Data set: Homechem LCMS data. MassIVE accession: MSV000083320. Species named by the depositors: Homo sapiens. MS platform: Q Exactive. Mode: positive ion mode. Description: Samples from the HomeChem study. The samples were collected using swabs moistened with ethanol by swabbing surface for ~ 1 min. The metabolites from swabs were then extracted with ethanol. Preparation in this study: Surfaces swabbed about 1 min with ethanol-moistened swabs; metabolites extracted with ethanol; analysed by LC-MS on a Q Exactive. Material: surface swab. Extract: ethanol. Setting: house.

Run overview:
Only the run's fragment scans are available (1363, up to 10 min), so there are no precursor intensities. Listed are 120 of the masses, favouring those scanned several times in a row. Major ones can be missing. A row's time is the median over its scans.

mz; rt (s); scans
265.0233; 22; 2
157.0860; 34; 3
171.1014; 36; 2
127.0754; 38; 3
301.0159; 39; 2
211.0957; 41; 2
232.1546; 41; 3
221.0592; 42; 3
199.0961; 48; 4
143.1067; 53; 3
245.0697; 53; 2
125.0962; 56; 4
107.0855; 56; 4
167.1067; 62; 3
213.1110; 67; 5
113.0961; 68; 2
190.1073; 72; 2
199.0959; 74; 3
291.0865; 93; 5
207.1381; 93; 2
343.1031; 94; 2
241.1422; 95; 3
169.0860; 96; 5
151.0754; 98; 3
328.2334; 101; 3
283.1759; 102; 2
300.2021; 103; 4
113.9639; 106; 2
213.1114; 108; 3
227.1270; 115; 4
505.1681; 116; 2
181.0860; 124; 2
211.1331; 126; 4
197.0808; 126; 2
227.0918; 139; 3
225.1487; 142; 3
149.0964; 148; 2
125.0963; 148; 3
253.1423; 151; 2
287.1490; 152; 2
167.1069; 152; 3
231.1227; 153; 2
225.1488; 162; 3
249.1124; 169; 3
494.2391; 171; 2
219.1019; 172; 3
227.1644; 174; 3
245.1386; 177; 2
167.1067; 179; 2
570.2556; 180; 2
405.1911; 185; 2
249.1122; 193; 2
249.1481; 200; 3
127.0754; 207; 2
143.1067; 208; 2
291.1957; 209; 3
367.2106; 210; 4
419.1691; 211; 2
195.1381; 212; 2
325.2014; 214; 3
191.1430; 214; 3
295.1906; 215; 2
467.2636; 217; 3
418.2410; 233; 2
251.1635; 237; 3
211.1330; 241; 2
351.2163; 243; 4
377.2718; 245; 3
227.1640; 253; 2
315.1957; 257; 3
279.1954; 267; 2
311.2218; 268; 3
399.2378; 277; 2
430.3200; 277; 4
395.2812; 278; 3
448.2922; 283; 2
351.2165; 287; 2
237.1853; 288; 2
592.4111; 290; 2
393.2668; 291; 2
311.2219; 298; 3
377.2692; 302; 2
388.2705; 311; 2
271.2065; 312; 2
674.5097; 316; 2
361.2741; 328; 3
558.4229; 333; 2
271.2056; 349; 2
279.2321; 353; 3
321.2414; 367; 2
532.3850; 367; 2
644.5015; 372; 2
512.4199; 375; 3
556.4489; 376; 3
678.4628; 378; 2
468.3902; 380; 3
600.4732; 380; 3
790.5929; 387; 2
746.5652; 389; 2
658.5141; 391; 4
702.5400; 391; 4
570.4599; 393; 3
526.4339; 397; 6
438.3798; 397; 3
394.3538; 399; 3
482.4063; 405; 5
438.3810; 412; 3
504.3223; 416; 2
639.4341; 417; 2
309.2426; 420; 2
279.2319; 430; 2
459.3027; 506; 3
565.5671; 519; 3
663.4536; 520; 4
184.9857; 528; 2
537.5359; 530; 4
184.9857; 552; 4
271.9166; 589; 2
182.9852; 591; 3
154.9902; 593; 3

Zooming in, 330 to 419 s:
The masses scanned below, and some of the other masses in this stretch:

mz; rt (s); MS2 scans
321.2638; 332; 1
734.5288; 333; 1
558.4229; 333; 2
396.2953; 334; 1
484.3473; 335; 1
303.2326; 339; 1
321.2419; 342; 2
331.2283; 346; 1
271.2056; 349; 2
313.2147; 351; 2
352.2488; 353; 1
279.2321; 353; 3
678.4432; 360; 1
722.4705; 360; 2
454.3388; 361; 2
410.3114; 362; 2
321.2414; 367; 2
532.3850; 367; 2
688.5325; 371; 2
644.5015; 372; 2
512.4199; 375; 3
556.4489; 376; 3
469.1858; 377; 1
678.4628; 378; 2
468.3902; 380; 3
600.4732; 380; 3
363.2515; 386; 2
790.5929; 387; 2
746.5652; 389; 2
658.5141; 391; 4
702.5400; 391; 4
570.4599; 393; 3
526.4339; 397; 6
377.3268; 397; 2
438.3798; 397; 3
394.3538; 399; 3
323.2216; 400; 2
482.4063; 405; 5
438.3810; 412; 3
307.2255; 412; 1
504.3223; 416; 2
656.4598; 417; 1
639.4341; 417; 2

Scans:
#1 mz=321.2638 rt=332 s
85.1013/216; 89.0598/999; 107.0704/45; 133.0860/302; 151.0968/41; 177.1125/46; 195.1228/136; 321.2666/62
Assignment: Ion C17H37O5+, likely [M+H]+ of C17H36O5; structure open. Likely class: Organooxygen compounds.
Fragment ions:
- 85.1013: C6H13+
- 107.0704: C4H11O3+
- 151.0968: C6H15O4+
- 195.1228: C8H19O5+
- 321.2666: precursor
Chance of each structure for C17H36O5 [M+H]+:
- 2-[2-[2-(2-nonoxyethoxy)ethoxy]ethoxy]ethanol, CCCCCCCCCOCCOCCOCCOCCO 0.49
- 2-[2-[2-[2-(7-methyloctoxy)ethoxy]ethoxy]ethoxy]ethanol, CC(C)CCCCCCOCCOCCOCCOCCO 0.04
- 2-[2-[2-[2-(2-methyloctoxy)ethoxy]ethoxy]ethoxy]ethanol, CCCCCCC(C)COCCOCCOCCOCCO 0.04
- 2-[2-[2-[2-(3-methyloctoxy)ethoxy]ethoxy]ethoxy]ethanol, CCCCCC(C)CCOCCOCCOCCOCCO 0.04
- 2-[2-[2-[2-(6-methyloctoxy)ethoxy]ethoxy]ethoxy]ethanol, CCC(C)CCCCCOCCOCCOCCOCCO 0.03
- something else 0.36

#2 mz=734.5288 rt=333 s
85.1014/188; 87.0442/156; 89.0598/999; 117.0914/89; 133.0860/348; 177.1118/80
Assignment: Ion C35H76NO14+, likely [M+NH4]+ of C35H72O14; structure open. Likely class: Organooxygen compounds.
Fragment ions:
- 85.1014: C6H13+
- 87.0442: C4H7O2+
- 89.0598: C4H9O2+
- 117.0914: C6H13O2+
- 133.0860: C6H13O3+
- 177.1118: C8H17O4+
Chance of each structure for C35H72O14 [M+NH4]+:
- CCCCCCCCCOCCOCCOCCOCCOCCOCCOCCOCCOCCOCCOCCOCCOCCO 0.48
- something else 0.52

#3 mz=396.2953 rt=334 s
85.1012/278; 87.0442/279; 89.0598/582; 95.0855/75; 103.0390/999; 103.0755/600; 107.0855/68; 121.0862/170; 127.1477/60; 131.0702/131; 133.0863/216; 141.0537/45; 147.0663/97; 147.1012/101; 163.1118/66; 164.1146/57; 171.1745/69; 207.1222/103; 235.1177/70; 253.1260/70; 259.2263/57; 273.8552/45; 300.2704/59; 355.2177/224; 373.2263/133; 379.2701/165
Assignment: Ion C19H42NO7+, likely [M+NH4]+ of C19H38O7; structure open.
Fragment ions:
- 85.1012: C6H13+
- 87.0442: C4H7O2+
- 89.0598: C4H9O2+
- 95.0855: C7H11+
- 103.0390: C4H7O3+
- 103.0755: C5H11O2+
- 107.0855: C8H11+
- 121.0862: C5H13O3+
- 127.1477: C9H19+
- 131.0702: C6H11O3+
- 133.0863: C6H13O3+
- 147.1012: C7H15O3+
- 163.1118: C11H15O+
- 171.1745: C11H23O+
- 207.1222: C9H19O5+
- 259.2263: C15H31O3+
- 379.2701: C19H39O7+
Chance of each structure for C19H38O7 [M+NH4]+:
- 2-[2-[2-[2-(2-nonoxyethoxy)ethoxy]ethoxy]ethoxy]acetic acid, CCCCCCCCCOCCOCCOCCOCCOCC(=O)O (in silico) 0.18
- something else 0.82

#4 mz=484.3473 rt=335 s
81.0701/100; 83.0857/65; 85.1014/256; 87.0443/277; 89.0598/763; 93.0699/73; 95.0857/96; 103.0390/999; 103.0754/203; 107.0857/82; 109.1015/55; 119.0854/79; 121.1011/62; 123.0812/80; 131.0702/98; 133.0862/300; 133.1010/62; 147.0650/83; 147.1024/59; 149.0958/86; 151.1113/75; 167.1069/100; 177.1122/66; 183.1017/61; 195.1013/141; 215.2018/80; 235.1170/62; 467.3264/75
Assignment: Ion C23H50NO9+, likely [M+NH4]+ of C23H46O9; structure open.
Fragment ions:
- 81.0701: C6H9+
- 83.0857: C6H11+
- 85.1014: C6H13+
- 87.0443: C4H7O2+
- 89.0598: C4H9O2+
- 93.0699: C7H9+
- 95.0857: C7H11+
- 103.0390: C4H7O3+
- 103.0754: C5H11O2+
- 107.0857: C8H11+
- 109.1015: C8H13+
- 119.0854: C9H11+
- 121.1011: C9H13+
- 123.0812: C8H11O+
- 131.0702: C6H11O3+
- 133.0862: C6H13O3+
- 133.1010: C10H13+
- 147.0650: C6H11O4+
- 147.1024: C7H15O3+
- 149.0958: C10H13O+
- 151.1113: C10H15O+
- 167.1069: C10H15O2+
- 177.1122: C8H17O4+
- 183.1017: C10H15O3+
- 195.1013: C11H15O3+
- 235.1170: C10H19O6+
Chance of each structure for C23H46O9 [M+NH4]+:
- CCCCCCCCCOCCOCCOCCOCCOCCOCCOCC(=O)O (in silico) 0.18
- something else 0.82

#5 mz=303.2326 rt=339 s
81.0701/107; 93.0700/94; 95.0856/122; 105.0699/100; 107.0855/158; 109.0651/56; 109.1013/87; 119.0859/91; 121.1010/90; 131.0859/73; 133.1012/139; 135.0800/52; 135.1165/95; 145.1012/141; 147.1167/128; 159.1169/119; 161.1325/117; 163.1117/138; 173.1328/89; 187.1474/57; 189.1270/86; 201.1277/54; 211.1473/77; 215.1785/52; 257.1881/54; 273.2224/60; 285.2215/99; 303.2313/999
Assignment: Ion formula C20H31O2+; adduct and structure open.
Fragment ions:
- 81.0701: C6H9+
- 93.0700: C7H9+
- 95.0856: C7H11+
- 105.0699: C8H9+
- 107.0855: C8H11+
- 109.0651: C7H9O+
- 109.1013: C8H13+
- 119.0859: C9H11+
- 121.1010: C9H13+
- 131.0859: C10H11+
- 133.1012: C10H13+
- 135.0800: C9H11O+
- 135.1165: C10H15+
- 145.1012: C11H13+
- 147.1167: C11H15+
- 159.1169: C12H15+
- 161.1325: C12H17+
- 163.1117: C11H15O+
- 173.1328: C13H17+
- 187.1474: C14H19+
- 189.1270: C13H17O+
- 201.1277: C14H17O+
- 273.2224: C19H29O+
- 285.2215: C20H29O+
- 303.2313: precursor

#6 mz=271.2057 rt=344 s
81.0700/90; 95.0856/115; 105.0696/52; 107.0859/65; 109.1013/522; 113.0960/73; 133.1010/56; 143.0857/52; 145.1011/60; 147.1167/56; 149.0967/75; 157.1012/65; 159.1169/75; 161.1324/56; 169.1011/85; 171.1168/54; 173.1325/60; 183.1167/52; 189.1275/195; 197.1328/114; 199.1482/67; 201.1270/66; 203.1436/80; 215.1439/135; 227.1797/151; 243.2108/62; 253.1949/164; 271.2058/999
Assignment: Ion formula C19H27O+; adduct and structure open.
Fragment ions:
- 81.0700: C6H9+
- 95.0856: C7H11+
- 105.0696: C8H9+
- 107.0859: C8H11+
- 109.1013: C8H13+
- 113.0960: C7H13O+
- 133.1010: C10H13+
- 143.0857: C11H11+
- 145.1011: C11H13+
- 147.1167: C11H15+
- 149.0967: C10H13O+
- 157.1012: C12H13+
- 159.1169: C12H15+
- 161.1324: C12H17+
- 169.1011: C13H13+
- 171.1168: C13H15+
- 173.1325: C13H17+
- 183.1167: C14H15+
- 189.1275: C13H17O+
- 197.1328: C15H17+
- 199.1482: C15H19+
- 201.1270: C14H17O+
- 203.1436: C14H19O+
- 215.1439: C15H19O+
- 227.1797: C17H23+
- 243.2108: C18H27+
- 253.1949: C19H25+
- 271.2058: precursor

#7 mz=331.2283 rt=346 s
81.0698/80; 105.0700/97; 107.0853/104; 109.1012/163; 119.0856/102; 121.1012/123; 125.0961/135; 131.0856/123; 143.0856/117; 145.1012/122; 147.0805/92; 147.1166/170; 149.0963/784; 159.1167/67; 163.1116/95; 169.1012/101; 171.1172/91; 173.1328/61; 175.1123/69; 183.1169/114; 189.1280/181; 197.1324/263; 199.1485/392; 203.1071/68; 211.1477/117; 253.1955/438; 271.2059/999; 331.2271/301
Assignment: Level 3: related to the [M+H-H2O]+ ion of 7-hydroxy-1,4a-dimethyl-9-oxo-7-propan-2-yl-2,3,4,4b,5,6,10,10a-octahydrophenanthrene-1-carboxylic acid, CC(C)C1(O)C=C2C(=O)CC3C(C)(C(=O)O)CCCC3(C)C2CC1, with +CH2 (+14.0157 Da). Ion formula C21H31O3+. The formula is firmer than the structure.
Fragment ions:
- 81.0698: C6H9+
- 105.0700: C8H9+
- 107.0853: C8H11+
- 109.1012: C8H13+
- 119.0856: C9H11+
- 121.1012: C9H13+
- 131.0856: C10H11+
- 143.0856: C11H11+
- 145.1012: C11H13+
- 147.0805: C10H11O+
- 147.1166: C11H15+
- 149.0963: C10H13O+
- 159.1167: C12H15+
- 163.1116: C11H15O+
- 169.1012: C13H13+
- 171.1172: C13H15+
- 173.1328: C13H17+
- 175.1123: C12H15O+
- 183.1169: C14H15+
- 189.1280: C13H17O+
- 197.1324: C15H17+
- 199.1485: C15H19+
- 211.1477: C16H19+
- 253.1955: C19H25+
- 271.2059: C19H27O+
- 331.2271: precursor

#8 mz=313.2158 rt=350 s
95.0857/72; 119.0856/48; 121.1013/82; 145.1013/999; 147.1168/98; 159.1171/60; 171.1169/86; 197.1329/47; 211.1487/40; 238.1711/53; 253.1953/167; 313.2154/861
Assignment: Ion formula C21H29O2+; adduct and structure open.
Fragment ions:
- 95.0857: C7H11+
- 119.0856: C9H11+
- 121.1013: C9H13+
- 145.1013: C11H13+
- 147.1168: C11H15+
- 159.1171: C12H15+
- 171.1169: C13H15+
- 197.1329: C15H17+
- 211.1487: C16H19+
- 253.1953: C19H25+
- 313.2154: precursor

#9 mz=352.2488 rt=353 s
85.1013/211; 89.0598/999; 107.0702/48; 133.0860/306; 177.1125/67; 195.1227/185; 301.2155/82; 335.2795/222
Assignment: Ion C20H34NO4+, likely [M+NH4]+ of C20H30O4; structure open.
Fragment ions:
- 85.1013: C6H13+
- 107.0702: C4H11O3+

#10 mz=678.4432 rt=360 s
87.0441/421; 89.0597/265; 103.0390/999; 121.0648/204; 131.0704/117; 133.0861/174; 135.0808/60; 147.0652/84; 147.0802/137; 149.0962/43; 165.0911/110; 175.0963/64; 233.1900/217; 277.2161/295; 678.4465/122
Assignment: Ion C34H64NO12+, likely [M+NH4]+ of C34H60O12; structure open.
Fragment ions:
- 87.0441: C4H7O2+
- 89.0597: C4H9O2+
- 103.0390: C4H7O3+
- 121.0648: C8H9O+
- 131.0704: C6H11O3+
- 133.0861: C6H13O3+
- 135.0808: C9H11O+
- 147.0652: C6H11O4+
- 147.0802: C10H11O+
- 149.0962: C10H13O+
- 165.0911: C10H13O2+
- 175.0963: C8H15O4+
- 233.1900: C16H25O+
- 277.2161: C18H29O2+
- 678.4465: precursor
Chance of each structure for C34H60O12 [M+NH4]+:
- CC(C)(C)CC(C)(C)c1ccc(OCCOCCOCCOCCOCCOCCOCCOCCOCCOCC(=O)O)cc1 (in silico) 0.13
- CCCCCCCCc1ccc(OCCOCCOCCOCCOCCOCCOCCOCCOCCOCC(=O)O)cc1 0.09
- something else 0.78

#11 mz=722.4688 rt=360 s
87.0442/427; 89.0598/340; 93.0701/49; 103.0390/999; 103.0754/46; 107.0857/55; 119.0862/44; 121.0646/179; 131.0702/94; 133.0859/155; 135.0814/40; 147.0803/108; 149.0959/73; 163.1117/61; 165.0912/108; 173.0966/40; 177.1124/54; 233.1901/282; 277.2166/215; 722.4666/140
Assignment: Ion C36H68NO13+, likely [M+NH4]+ of C36H64O13; structure open.
Fragment ions:
- 87.0442: C4H7O2+
- 89.0598: C4H9O2+
- 93.0701: C7H9+
- 103.0390: C4H7O3+
- 103.0754: C5H11O2+
- 107.0857: C8H11+
- 119.0862: C9H11+
- 121.0646: C8H9O+
- 131.0702: C6H11O3+
- 133.0859: C6H13O3+
- 135.0814: C9H11O+
- 147.0803: C10H11O+
- 149.0959: C10H13O+
- 163.1117: C11H15O+
- 165.0912: C10H13O2+
- 173.0966: C12H13O+
- 177.1124: C8H17O4+
- 233.1901: C16H25O+
- 277.2166: C18H29O2+
- 722.4666: precursor
Chance of each structure for C36H64O13 [M+NH4]+:
- CC(C)(C)CC(C)(C)c1ccc(OCCOCCOCCOCCOCCOCCOCCOCCOCCOCCOCC(=O)O)cc1 0.49
- CCCCCCCCc1ccc(OCCOCCOCCOCCOCCOCCOCCOCCOCCOCCOCC(=O)O)cc1 0.27
- something else 0.24

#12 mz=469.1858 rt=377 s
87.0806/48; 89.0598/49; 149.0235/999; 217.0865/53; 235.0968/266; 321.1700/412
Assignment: Best ion formula, uncertain: C26H29O8+.
Fragment ions:
- 87.0806: C5H11O+
- 89.0598: C4H9O2+
- 149.0235: C8H5O3+
- 217.0865: C13H13O3+
- 235.0968: C13H15O4+
- 321.1700: C18H25O5+

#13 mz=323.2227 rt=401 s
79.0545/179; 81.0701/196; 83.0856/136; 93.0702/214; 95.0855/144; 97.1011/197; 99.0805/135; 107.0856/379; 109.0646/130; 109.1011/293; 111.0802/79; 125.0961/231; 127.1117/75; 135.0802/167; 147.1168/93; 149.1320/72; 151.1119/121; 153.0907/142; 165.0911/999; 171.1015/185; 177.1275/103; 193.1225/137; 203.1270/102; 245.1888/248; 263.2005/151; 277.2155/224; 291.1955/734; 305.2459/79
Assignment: Ion C19H31O4+, likely [M+H]+ of C19H30O4; structure open.
Fragment ions:
- 79.0545: C6H7+
- 81.0701: C6H9+
- 83.0856: C6H11+
- 93.0702: C7H9+
- 95.0855: C7H11+
- 97.1011: C7H13+
- 99.0805: C6H11O+
- 107.0856: C8H11+
- 109.0646: C7H9O+
- 109.1011: C8H13+
- 111.0802: C7H11O+
- 125.0961: C8H13O+
- 127.1117: C8H15O+
- 135.0802: C9H11O+
- 147.1168: C11H15+
- 149.1320: C11H17+
- 151.1119: C10H15O+
- 153.0907: C9H13O2+
- 165.0911: C10H13O2+
- 171.1015: C9H15O3+
- 177.1275: C12H17O+
- 193.1225: C12H17O2+
- 203.1270: C10H19O4+
- 263.2005: C17H27O2+
- 277.2155: C18H29O2+
- 291.1955: C18H27O3+

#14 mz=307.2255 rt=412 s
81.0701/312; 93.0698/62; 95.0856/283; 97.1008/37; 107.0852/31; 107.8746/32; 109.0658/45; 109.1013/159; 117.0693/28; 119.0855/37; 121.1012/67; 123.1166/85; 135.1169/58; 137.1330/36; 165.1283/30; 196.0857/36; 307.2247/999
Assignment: Small ions: 137.1330 C10H17+, 135.1169 C10H15+, 123.1166 C9H15+, 121.1012 C9H13+, 119.0855 C9H11+, 109.1013 C8H13+, 107.0852 C8H11+, 97.1008 C7H13+, 95.0856 C7H11+, 93.0698 C7H9+, 81.0701 C6H9+. No confident formula. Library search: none.

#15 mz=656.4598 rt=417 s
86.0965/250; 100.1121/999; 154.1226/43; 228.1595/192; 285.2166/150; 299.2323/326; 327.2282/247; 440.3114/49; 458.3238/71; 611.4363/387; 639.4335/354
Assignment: Ion C33H62N5O8+, likely [M+NH4]+ of C33H58N4O8; structure open. Likely class: Peptidomimetics.
Fragment ions:
- 86.0965: C5H12N+
- 100.1121: C6H14N+
- 154.1226: C9H16NO+
- 228.1595: C12H22NO3+
- 285.2166: C15H29N2O3+
- 299.2323: C16H31N2O3+
- 327.2282: C17H31N2O4+
- 440.3114: C23H42N3O5+
- 458.3238: C23H44N3O6+
- 611.4363: C32H59N4O7+
- 639.4335: C33H59N4O8+
Chance of each structure for C33H58N4O8 [M+NH4]+:
- CC(C)CC1NC(=O)C(C(C)C)NC(=O)CC(C)COC(=O)C(CC(C)C)N(C)C(=O)C(C(C)C)NC(=O)C(C(C)C)OC1=O 0.16
- Sporidesmolide-I, CC(C)CC1N=C(O)C(C(C)C)N=C(O)C(C(C)C)OC(=O)C(CC(C)C)N(C)C(=O)C(C(C)C)N=C(O)C(C(C)C)OC1=O 0.07
- something else 0.77

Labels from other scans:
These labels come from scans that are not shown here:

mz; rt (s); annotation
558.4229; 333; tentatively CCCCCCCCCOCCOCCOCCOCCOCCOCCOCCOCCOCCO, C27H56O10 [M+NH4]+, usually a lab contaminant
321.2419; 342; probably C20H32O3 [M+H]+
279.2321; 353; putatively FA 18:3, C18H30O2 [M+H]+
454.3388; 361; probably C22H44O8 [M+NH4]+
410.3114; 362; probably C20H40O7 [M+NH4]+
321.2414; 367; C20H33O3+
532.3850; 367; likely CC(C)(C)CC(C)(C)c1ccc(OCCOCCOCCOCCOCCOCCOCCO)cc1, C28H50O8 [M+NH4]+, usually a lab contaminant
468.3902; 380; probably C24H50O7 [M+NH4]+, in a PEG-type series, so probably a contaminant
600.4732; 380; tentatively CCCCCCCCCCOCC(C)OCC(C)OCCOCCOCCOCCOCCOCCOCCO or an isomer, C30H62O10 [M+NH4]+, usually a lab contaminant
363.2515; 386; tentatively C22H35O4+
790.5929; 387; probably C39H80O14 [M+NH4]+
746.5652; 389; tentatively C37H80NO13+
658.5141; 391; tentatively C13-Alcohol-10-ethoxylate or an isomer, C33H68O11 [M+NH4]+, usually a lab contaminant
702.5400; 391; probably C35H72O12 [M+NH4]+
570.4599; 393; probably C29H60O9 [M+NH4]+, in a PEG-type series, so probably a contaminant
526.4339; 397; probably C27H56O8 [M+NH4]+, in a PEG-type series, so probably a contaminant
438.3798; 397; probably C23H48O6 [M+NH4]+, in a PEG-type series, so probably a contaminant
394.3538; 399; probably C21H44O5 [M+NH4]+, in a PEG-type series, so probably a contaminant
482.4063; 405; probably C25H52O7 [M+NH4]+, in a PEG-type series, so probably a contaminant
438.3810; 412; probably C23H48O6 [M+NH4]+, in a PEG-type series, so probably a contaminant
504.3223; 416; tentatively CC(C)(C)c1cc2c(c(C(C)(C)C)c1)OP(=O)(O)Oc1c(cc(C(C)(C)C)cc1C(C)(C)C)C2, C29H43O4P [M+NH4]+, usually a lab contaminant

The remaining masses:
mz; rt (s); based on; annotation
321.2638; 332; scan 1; probably C17H36O5 [M+H]+
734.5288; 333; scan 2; probably C35H72O14 [M+NH4]+, in a PEG-type series, so probably a contaminant
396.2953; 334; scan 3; probably C19H38O7 [M+NH4]+
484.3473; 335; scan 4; probably C23H46O9 [M+NH4]+
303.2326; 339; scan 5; C20H31O2+
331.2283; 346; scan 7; C21H31O3+
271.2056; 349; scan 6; C19H27O+
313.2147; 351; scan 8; C21H29O2+
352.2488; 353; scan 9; probably C20H30O4 [M+NH4]+
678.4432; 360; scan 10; probably C34H60O12 [M+NH4]+
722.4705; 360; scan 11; probably C36H64O13 [M+NH4]+
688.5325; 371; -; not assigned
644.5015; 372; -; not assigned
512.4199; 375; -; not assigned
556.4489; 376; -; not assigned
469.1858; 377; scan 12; tentatively C26H29O8+
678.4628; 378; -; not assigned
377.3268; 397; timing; probably [M+H]+ of the molecule that gives 394.3538 (C21H44O5), in a PEG-type series, so probably a contaminant
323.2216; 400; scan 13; probably C19H30O4 [M+H]+
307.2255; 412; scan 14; not assigned
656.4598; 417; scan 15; probably C33H58N4O8 [M+NH4]+
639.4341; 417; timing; probably [M+H]+ of the molecule that gives 656.4598 (C33H58N4O8)

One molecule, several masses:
- At 399 s, 2 masses probably come from one molecule, C21H44O5, in a PEG-type series, so probably a contaminant: 394.3538 [M+NH4]+ and 377.3268 [M+H]+.
- At 417 s, 2 masses probably come from one molecule, C33H58N4O8: 656.4598 [M+NH4]+ and 639.4341 [M+H]+.